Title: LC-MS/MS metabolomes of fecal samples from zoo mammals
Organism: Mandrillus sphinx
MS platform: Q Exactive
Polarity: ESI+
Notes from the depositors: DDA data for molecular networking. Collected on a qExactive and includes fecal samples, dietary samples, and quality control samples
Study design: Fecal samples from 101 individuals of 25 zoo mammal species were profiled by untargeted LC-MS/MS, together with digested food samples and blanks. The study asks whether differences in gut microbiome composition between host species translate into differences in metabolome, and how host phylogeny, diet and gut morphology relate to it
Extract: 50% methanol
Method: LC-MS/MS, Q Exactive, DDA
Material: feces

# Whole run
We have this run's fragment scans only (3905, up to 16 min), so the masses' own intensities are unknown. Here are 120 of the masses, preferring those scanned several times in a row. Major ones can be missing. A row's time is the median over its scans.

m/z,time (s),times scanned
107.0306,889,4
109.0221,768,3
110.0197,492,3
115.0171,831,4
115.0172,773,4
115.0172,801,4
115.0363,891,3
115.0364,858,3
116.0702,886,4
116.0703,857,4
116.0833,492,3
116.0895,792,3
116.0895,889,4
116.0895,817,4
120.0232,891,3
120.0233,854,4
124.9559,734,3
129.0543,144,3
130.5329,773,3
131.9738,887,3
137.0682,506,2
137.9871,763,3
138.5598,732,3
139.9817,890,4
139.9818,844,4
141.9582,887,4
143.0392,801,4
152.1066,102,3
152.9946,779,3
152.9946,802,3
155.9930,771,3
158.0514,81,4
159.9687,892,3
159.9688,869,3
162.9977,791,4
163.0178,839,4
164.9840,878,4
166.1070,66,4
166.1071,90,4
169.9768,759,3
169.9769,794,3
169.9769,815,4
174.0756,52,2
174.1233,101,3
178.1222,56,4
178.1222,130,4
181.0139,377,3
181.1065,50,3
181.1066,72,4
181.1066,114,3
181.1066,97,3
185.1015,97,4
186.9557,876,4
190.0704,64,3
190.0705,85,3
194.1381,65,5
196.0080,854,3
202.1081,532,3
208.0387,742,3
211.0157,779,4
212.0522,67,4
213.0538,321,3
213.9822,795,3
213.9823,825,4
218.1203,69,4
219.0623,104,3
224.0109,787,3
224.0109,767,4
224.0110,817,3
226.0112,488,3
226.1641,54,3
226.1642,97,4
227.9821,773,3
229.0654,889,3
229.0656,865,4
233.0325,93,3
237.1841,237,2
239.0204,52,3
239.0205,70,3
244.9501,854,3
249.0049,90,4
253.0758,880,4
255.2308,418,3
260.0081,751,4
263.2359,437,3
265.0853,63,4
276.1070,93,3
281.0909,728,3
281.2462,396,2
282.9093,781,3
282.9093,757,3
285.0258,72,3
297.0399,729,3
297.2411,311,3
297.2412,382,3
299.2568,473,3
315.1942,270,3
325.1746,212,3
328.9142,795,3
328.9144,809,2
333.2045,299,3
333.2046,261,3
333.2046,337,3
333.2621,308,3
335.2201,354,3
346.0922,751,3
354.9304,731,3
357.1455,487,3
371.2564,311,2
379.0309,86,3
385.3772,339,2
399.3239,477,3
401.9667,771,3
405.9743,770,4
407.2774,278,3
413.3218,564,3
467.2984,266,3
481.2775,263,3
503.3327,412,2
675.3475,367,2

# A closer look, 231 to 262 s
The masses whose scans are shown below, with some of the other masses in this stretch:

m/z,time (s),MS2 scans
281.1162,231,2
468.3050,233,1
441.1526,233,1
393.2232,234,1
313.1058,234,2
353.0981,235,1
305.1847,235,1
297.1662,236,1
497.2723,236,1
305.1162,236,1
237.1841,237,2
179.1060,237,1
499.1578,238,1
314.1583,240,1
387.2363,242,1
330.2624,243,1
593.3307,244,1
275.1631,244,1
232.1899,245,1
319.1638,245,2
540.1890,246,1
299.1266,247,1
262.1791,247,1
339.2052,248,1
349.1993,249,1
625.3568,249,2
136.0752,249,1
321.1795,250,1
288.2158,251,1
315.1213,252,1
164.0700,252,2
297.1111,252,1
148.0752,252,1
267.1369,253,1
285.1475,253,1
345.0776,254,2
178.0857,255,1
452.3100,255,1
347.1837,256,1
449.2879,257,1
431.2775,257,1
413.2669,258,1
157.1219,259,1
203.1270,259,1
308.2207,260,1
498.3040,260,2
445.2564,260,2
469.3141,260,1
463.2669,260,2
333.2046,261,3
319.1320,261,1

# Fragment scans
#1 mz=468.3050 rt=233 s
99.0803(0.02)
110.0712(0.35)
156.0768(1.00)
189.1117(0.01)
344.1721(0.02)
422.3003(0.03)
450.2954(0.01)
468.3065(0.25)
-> Ion formula C24H42N3O6+; adduct and structure open. Likely class: Carboxylic acids and derivatives.
Annotated peaks: 110.0712: C5H8N3+; 156.0768: C6H10N3O2+; 468.3065: C24H42N3O6+ (precursor)

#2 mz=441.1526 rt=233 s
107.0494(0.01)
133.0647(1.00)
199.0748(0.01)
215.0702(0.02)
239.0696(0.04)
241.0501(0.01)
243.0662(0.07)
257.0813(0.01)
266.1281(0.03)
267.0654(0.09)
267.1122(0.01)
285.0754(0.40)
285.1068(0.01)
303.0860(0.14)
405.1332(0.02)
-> Best ion formula, uncertain: C24H25O8+.
Annotated peaks: 133.0647: C9H9O+; 267.0654: C16H11O4+; 285.0754: C16H13O5+; 303.0860: C16H15O6+

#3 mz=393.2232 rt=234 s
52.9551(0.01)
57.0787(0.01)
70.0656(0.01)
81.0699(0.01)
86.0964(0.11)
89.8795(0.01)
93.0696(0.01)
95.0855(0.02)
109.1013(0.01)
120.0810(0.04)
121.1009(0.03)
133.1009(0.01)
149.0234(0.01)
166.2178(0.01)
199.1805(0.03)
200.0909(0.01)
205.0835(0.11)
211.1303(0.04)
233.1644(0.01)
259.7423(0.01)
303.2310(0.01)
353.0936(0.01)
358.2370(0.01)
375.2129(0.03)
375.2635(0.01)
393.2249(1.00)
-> Neutral losses: H2O to 375.2129. Fragments with one fitting formula: 133.1009 C10H13+, 121.1009 C9H13+, 120.0810 C8H10N+, 109.1013 C8H13+, 95.0855 C7H11+, 93.0696 C7H9+, 86.0964 C5H12N+, 81.0699 C6H9+, 70.0656 C4H8N+.

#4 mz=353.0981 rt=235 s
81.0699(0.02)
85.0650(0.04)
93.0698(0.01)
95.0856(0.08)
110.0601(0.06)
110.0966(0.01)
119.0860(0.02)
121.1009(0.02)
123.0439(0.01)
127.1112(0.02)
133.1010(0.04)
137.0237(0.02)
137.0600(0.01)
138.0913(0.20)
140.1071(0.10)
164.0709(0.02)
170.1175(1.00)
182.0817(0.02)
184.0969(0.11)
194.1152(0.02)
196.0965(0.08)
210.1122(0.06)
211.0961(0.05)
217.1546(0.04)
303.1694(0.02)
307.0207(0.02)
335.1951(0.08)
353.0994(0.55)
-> Best ion formula, uncertain: C18H18NaO6+. This scan alone may not settle the call. Some main peaks are unassigned, so the spectrum may be mixed.

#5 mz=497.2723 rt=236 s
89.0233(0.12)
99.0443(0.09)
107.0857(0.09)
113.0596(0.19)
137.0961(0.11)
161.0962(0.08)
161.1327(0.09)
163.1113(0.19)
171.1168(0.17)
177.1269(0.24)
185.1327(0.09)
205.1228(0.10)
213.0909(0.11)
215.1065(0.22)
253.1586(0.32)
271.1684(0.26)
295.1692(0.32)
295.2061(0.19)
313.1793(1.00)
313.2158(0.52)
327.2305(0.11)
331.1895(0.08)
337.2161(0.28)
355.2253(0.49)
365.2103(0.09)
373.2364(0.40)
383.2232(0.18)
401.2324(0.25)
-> Best ion formula, uncertain: C25H38N4NaO5+. This scan alone may not settle the call.
Annotated peaks: 89.0233: C3H5O3+; 99.0443: C5H7O2+; 107.0857: C8H11+; 113.0596: C6H9O2+; 137.0961: C9H13O+; 161.0962: C11H13O+; 161.1327: C12H17+; 163.1113: C11H15O+; 171.1168: C13H15+; 177.1269: C12H17O+; 185.1327: C14H17+; 205.1228: C13H17O2+; 213.0909: C14H13O2+; 215.1065: C14H15O2+; 253.1586: C18H21O+; 271.1684: C18H23O2+; 295.1692: C20H23O2+; 295.2061: C21H27O+; 313.1793: C20H25O3+; 313.2158: C21H29O2+; 327.2305: C20H29N3O+•; 337.2161: C23H29O2+; 355.2253: C21H29N3O2+•
Candidates for C25H38N4O5 [M+Na]+, with the chance of each: CC(C)CC(NC(=O)C1CCCN1C(=O)C(Cc1ccccc1)NC(=O)C(N)C(C)C)C(=O)O (in silico) 6%; CCC(C)C(NC(=O)C1CCCN1C(=O)C(Cc1ccccc1)NC(=O)C(N)C(C)C)C(=O)O (in silico) 4%; something else 90%

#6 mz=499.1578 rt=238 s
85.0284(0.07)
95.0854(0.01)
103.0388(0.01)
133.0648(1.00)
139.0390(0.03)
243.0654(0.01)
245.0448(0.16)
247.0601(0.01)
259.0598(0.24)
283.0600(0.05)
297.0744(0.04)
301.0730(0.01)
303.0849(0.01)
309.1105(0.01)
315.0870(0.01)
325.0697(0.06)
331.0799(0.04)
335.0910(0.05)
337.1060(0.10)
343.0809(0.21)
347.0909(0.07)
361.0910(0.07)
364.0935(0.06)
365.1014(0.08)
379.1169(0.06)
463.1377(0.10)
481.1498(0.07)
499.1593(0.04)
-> Ion formula C26H27O10+; adduct and structure open.
Annotated peaks: 85.0284: C4H5O2+; 133.0648: C9H9O+; 245.0448: C13H9O5+; 259.0598: C14H11O5+; 283.0600: C16H11O5+; 325.0697: C18H13O6+; 335.0910: C20H15O5+; 337.1060: C20H17O5+; 343.0809: C18H15O7+; 347.0909: C21H15O5+; 361.0910: C18H17O8+; 365.1014: C21H17O6+; 379.1169: C22H19O6+; 463.1377: C26H23O8+ loss of 2 H2O; 481.1498: C26H25O9+ loss of H2O; 499.1593: C26H27O10+ (precursor)

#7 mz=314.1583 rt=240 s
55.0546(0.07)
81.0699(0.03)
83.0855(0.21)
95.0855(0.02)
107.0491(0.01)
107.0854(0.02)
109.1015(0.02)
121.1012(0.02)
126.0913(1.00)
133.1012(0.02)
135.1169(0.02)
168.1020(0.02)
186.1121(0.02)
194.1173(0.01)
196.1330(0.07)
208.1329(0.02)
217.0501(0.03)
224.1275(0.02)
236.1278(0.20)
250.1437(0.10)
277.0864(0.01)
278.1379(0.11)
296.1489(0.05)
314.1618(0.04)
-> Ion formula C15H24NO6+; adduct and structure open.
Annotated peaks: 55.0546: C4H7+; 83.0855: C6H11+; 126.0913: C7H12NO+; 196.1330: C11H18NO2+; 236.1278: C13H18NO3+ loss of C2H6O3; 250.1437: C14H20NO3+ loss of CH2O2 + H2O; 278.1379: C15H20NO4+ loss of 2 H2O; 296.1489: C15H22NO5+ loss of H2O; 314.1618: C15H24NO6+ (precursor)

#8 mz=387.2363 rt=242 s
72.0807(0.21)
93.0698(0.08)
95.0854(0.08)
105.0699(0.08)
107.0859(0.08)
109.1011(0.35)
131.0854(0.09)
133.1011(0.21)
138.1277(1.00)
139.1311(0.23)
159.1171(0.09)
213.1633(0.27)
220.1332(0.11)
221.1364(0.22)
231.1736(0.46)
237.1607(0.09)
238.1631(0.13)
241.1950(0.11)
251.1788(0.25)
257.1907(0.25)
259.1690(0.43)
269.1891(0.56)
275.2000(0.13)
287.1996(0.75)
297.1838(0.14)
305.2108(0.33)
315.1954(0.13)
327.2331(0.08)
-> Best ion formula, uncertain: C20H35O7+.
Annotated peaks: 93.0698: C7H9+; 95.0854: C7H11+; 105.0699: C8H9+; 107.0859: C8H11+; 109.1011: C8H13+; 131.0854: C10H11+; 133.1011: C10H13+; 159.1171: C12H15+; 241.1950: C18H25+; 251.1788: C19H23+; 257.1907: C18H25O+; 259.1690: C17H23O2+; 269.1891: C19H25O+; 275.2000: C18H27O2+; 287.1996: C19H27O2+; 297.1838: C20H25O2+; 305.2108: C19H29O3+; 315.1954: C20H27O3+

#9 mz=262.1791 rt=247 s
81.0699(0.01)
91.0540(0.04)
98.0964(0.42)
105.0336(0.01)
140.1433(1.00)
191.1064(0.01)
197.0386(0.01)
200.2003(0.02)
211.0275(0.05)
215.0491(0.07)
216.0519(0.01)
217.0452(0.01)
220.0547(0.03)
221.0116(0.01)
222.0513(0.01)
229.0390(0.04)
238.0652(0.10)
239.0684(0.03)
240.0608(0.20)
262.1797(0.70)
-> C16H24NO2+; most likely C16H23NO2 as [M+H]+. No structure assigned. This scan alone may not settle the call.
Annotated peaks: 91.0540: C7H7+; 98.0964: C6H12N+; 140.1433: C9H18N+; 262.1797: C16H24NO2+ (precursor)
Candidates for C16H23NO2 [M+H]+, with the chance of each: (2,2,6,6-tetramethylpiperidin-4-yl) benzoate, CC1(C)CC(OC(=O)c2ccccc2)CC(C)(C)N1 28%; something else 72%

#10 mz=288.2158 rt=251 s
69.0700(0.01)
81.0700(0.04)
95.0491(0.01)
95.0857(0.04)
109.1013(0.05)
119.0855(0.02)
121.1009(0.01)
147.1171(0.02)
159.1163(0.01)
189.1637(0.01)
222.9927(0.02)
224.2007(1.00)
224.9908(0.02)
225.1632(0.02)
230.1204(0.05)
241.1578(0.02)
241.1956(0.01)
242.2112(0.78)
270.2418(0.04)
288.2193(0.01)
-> Ion formula C15H30NO4+; adduct and structure open.
Annotated peaks: 95.0857: C7H11+; 109.1013: C8H13+; 224.2007: C14H26NO+ loss of CH2O2 + H2O; 242.2112: C14H28NO2+ loss of CH2O2; 288.2193: C15H30NO4+ (precursor)

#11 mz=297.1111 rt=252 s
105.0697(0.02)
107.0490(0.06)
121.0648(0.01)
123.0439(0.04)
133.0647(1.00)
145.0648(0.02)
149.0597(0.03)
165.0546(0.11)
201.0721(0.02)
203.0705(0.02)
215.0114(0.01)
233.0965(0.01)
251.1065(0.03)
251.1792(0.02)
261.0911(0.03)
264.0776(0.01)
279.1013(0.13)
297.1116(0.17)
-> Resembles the [M+H-H2O]+ spectrum of Enterolactone (O=C1OCC(Cc2cccc(O)c2)C1Cc1cccc(O)c1, m/z 281.1172); the precursor differs by +O. That gives C18H17O4+. Likely change: an extra oxygen (hydroxylated or oxidized form).
Annotated peaks: 105.0697: C8H9+; 107.0490: C7H7O+; 121.0648: C8H9O+; 123.0439: C7H7O2+; 133.0647: C9H9O+; 145.0648: C10H9O+; 149.0597: C9H9O2+; 165.0546: C9H9O3+; 233.0965: C17H13O+ loss of CH2O2 + H2O; 251.1065: C17H15O2+ loss of CH2O2; 261.0911: C18H13O2+ loss of 2 H2O; 279.1013: C18H15O3+ loss of H2O; 297.1116: C18H17O4+ (precursor)

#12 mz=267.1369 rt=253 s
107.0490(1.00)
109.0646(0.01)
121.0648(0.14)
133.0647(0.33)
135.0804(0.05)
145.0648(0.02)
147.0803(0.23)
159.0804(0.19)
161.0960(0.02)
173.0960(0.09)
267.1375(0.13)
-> Ion formula C18H19O2+; adduct and structure open.
Annotated peaks: 107.0490: C7H7O+; 121.0648: C8H9O+; 133.0647: C9H9O+; 135.0804: C9H11O+; 147.0803: C10H11O+; 159.0804: C11H11O+; 173.0960: C12H13O+ loss of C6H6O; 267.1375: C18H19O2+ (precursor)

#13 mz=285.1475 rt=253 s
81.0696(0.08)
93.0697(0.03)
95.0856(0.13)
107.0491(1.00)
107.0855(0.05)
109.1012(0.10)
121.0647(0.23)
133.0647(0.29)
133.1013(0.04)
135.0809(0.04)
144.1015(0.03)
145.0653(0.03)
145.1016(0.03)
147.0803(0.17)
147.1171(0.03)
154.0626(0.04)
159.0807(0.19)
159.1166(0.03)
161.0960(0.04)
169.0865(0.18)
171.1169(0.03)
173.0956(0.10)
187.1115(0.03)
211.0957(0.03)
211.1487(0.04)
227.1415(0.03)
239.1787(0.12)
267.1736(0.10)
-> Ion formula C18H21O3+; adduct and structure open.
Annotated peaks: 81.0696: C6H9+; 95.0856: C7H11+; 107.0491: C7H7O+; 107.0855: C8H11+; 109.1012: C8H13+; 121.0647: C8H9O+; 133.0647: C9H9O+; 133.1013: C10H13+; 135.0809: C9H11O+; 147.0803: C10H11O+; 159.0807: C11H11O+; 169.0865: C9H13O3+; 173.0956: C12H13O+

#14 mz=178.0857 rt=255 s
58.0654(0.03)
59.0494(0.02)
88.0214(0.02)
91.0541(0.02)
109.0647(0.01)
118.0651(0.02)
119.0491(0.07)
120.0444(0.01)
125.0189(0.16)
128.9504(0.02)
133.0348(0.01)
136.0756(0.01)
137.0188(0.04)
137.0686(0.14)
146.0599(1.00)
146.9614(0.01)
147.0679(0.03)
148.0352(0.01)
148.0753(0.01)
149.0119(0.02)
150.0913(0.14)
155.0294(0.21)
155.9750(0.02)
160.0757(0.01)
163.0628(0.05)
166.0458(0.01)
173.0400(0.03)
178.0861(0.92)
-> Ion formula C10H12NO2+; adduct and structure open.
Annotated peaks: 119.0491: C8H7O+ loss of C2H5NO; 146.0599: C9H8NO+ loss of CH4O; 150.0913: C9H12NO+ loss of CO; 178.0861: C10H12NO2+ (precursor)
Candidates for C10H11NO2 [M+H]+, with the chance of each: 3-(methoxymethyl)-1H-indol-5-ol, COCc1c[nH]c2ccc(O)cc12 28%; something else 72%

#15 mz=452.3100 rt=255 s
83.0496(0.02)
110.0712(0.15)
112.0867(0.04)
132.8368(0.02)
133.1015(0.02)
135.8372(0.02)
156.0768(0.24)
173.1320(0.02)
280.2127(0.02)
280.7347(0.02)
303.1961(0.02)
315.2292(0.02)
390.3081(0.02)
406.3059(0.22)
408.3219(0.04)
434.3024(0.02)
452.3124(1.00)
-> C24H42N3O5+; most likely C24H41N3O5 as [M+H]+. No structure assigned.
Annotated peaks: 83.0496: C5H7O+; 110.0712: C5H8N3+; 112.0867: C5H10N3+; 133.1015: C10H13+; 156.0768: C6H10N3O2+; 173.1320: C13H17+; 303.1961: C19H27O3+; 406.3059: C23H40N3O3+ loss of CH2O2; 408.3219: C23H42N3O3+ loss of CO2; 434.3024: C24H40N3O4+ loss of H2O; 452.3124: C24H42N3O5+ (precursor)
Candidates for C24H41N3O5 [M+H]+, with the chance of each: O=C(O)CCCCCCCCCCCCCCCCC(=O)NC(Cc1cnc[nH]1)C(=O)O (in silico) 12%; O=C(CCCCCCCC1OC1CCCCCCCCO)NC(Cc1cnc[nH]1)C(=O)O (in silico) 4%; something else 84%

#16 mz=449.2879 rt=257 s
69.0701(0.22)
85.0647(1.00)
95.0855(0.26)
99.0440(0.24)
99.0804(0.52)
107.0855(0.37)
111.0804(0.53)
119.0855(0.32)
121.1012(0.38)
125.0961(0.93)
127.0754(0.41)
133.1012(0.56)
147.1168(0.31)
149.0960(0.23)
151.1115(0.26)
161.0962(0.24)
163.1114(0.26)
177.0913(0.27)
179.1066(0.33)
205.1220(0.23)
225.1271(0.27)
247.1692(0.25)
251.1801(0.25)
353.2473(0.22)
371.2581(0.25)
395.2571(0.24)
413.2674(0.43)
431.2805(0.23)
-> Ion formula C26H41O6+; adduct and structure open.
Annotated peaks: 69.0701: C5H9+; 85.0647: C5H9O+; 95.0855: C7H11+; 99.0440: C5H7O2+; 99.0804: C6H11O+; 107.0855: C8H11+; 111.0804: C7H11O+; 119.0855: C9H11+; 121.1012: C9H13+; 125.0961: C8H13O+; 127.0754: C7H11O2+; 133.1012: C10H13+; 147.1168: C11H15+; 149.0960: C10H13O+; 151.1115: C10H15O+; 161.0962: C11H13O+; 163.1114: C11H15O+; 177.0913: C11H13O2+; 179.1066: C11H15O2+; 205.1220: C13H17O2+; 225.1271: C16H17O+; 247.1692: C16H23O2+; 353.2473: C24H33O2+; 371.2581: C24H35O3+ loss of C2H6O3; 395.2571: C26H35O3+ loss of 3 H2O; 413.2674: C26H37O4+ loss of 2 H2O

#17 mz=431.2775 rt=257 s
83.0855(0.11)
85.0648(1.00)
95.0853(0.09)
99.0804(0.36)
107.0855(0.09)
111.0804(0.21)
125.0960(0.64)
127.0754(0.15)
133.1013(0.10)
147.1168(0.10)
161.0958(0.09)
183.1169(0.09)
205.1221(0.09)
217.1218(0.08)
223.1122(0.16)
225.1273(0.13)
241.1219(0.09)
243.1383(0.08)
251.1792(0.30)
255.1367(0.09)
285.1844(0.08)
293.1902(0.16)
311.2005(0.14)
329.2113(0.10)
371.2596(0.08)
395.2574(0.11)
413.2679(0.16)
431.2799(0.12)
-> Best ion formula, uncertain: C26H39O5+. Another ion of the same compound would help confirm this.
Annotated peaks: 83.0855: C6H11+; 85.0648: C5H9O+; 95.0853: C7H11+; 99.0804: C6H11O+; 107.0855: C8H11+; 111.0804: C7H11O+; 125.0960: C8H13O+; 127.0754: C7H11O2+; 133.1013: C10H13+; 147.1168: C11H15+; 161.0958: C11H13O+; 183.1169: C14H15+; 205.1221: C13H17O2+; 217.1218: C14H17O2+; 223.1122: C16H15O+; 225.1273: C16H17O+; 241.1219: C16H17O2+; 243.1383: C16H19O2+; 251.1792: C19H23+; 285.1844: C19H25O2+; 311.2005: C21H27O2+; 329.2113: C21H29O3+; 395.2574: C26H35O3+ loss of 2 H2O; 413.2679: C26H37O4+ loss of H2O; 431.2799: C26H39O5+ (precursor)

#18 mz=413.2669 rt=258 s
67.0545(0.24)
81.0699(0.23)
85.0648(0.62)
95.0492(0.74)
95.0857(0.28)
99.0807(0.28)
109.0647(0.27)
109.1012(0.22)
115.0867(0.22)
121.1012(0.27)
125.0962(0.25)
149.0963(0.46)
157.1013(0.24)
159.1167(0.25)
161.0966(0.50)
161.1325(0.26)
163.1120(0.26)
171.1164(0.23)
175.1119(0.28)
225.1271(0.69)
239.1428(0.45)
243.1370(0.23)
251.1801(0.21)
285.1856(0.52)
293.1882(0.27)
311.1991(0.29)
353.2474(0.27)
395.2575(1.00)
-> Level 4: C26H37O4+.
Annotated peaks: 67.0545: C5H7+; 81.0699: C6H9+; 85.0648: C5H9O+; 95.0492: C6H7O+; 95.0857: C7H11+; 99.0807: C6H11O+; 109.0647: C7H9O+; 109.1012: C8H13+; 121.1012: C9H13+; 125.0962: C8H13O+; 149.0963: C10H13O+; 157.1013: C12H13+; 159.1167: C12H15+; 161.0966: C11H13O+; 161.1325: C12H17+; 163.1120: C11H15O+; 171.1164: C13H15+; 175.1119: C12H15O+; 225.1271: C16H17O+; 239.1428: C17H19O+; 243.1370: C16H19O2+; 251.1801: C19H23+; 285.1856: C19H25O2+; 353.2474: C24H33O2+ loss of C2H4O2; 395.2575: C26H35O3+ loss of H2O

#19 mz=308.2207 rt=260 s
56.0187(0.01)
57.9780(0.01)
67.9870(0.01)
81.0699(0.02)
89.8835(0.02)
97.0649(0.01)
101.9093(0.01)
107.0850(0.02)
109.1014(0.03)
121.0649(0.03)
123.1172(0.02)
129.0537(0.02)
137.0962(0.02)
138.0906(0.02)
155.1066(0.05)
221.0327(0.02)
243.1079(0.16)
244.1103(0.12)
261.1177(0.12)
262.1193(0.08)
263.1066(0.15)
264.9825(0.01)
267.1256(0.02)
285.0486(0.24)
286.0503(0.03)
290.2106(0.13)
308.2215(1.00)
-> C18H30NO3+; most likely C18H29NO3 as [M+H]+. No structure assigned.

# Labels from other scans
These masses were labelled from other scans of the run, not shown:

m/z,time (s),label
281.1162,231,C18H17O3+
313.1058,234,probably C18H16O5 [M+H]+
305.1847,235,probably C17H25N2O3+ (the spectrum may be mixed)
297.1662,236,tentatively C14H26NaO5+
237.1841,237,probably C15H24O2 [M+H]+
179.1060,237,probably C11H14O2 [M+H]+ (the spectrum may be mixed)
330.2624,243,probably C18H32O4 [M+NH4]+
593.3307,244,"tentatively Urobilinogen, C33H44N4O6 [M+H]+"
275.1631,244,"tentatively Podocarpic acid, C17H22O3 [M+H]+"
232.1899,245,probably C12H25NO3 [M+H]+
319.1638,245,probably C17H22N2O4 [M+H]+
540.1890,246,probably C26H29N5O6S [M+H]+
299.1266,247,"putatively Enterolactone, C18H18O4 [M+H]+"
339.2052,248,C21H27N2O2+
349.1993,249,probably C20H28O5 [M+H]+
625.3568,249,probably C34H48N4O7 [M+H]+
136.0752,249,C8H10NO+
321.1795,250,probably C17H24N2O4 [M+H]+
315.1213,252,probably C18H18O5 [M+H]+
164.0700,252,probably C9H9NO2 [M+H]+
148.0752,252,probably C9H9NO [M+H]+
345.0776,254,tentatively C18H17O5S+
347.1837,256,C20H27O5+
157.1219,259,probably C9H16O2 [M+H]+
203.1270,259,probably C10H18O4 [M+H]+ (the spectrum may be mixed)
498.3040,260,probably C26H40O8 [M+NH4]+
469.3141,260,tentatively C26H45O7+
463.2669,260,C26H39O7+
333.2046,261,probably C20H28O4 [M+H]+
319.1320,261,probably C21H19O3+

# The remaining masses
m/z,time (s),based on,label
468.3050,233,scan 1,C24H42N3O6+
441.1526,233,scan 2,tentatively C24H25O8+
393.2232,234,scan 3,unassigned
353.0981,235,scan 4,tentatively C18H18NaO6+ (the spectrum may be mixed)
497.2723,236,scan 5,tentatively C25H38N4NaO5+
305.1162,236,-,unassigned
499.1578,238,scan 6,C26H27O10+
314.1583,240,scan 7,C15H24NO6+
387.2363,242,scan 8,tentatively C20H35O7+
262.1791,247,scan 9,probably C16H23NO2 [M+H]+
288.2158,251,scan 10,C15H30NO4+
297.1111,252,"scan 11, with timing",probably [M+H-H2O]+ of the molecule that gives 315.1213 (C18H18O5)
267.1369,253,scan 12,C18H19O2+
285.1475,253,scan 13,C18H21O3+
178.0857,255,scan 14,C10H12NO2+
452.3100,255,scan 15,probably C24H41N3O5 [M+H]+
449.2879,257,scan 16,C26H41O6+
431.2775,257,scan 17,tentatively C26H39O5+
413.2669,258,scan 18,C26H37O4+
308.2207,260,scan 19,probably C18H29NO3 [M+H]+
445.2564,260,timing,probably [M+H-2H2O]+ of the molecule that gives 498.3040 (C26H40O8)

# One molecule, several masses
- At 252 s, 2 masses probably come from one molecule, C18H18O5: 315.1213 [M+H]+ and 297.1111 [M+H-H2O]+.
- At 260 s, 2 masses probably come from one molecule, C26H40O8: 498.3040 [M+NH4]+ and 445.2564 [M+H-2H2O]+.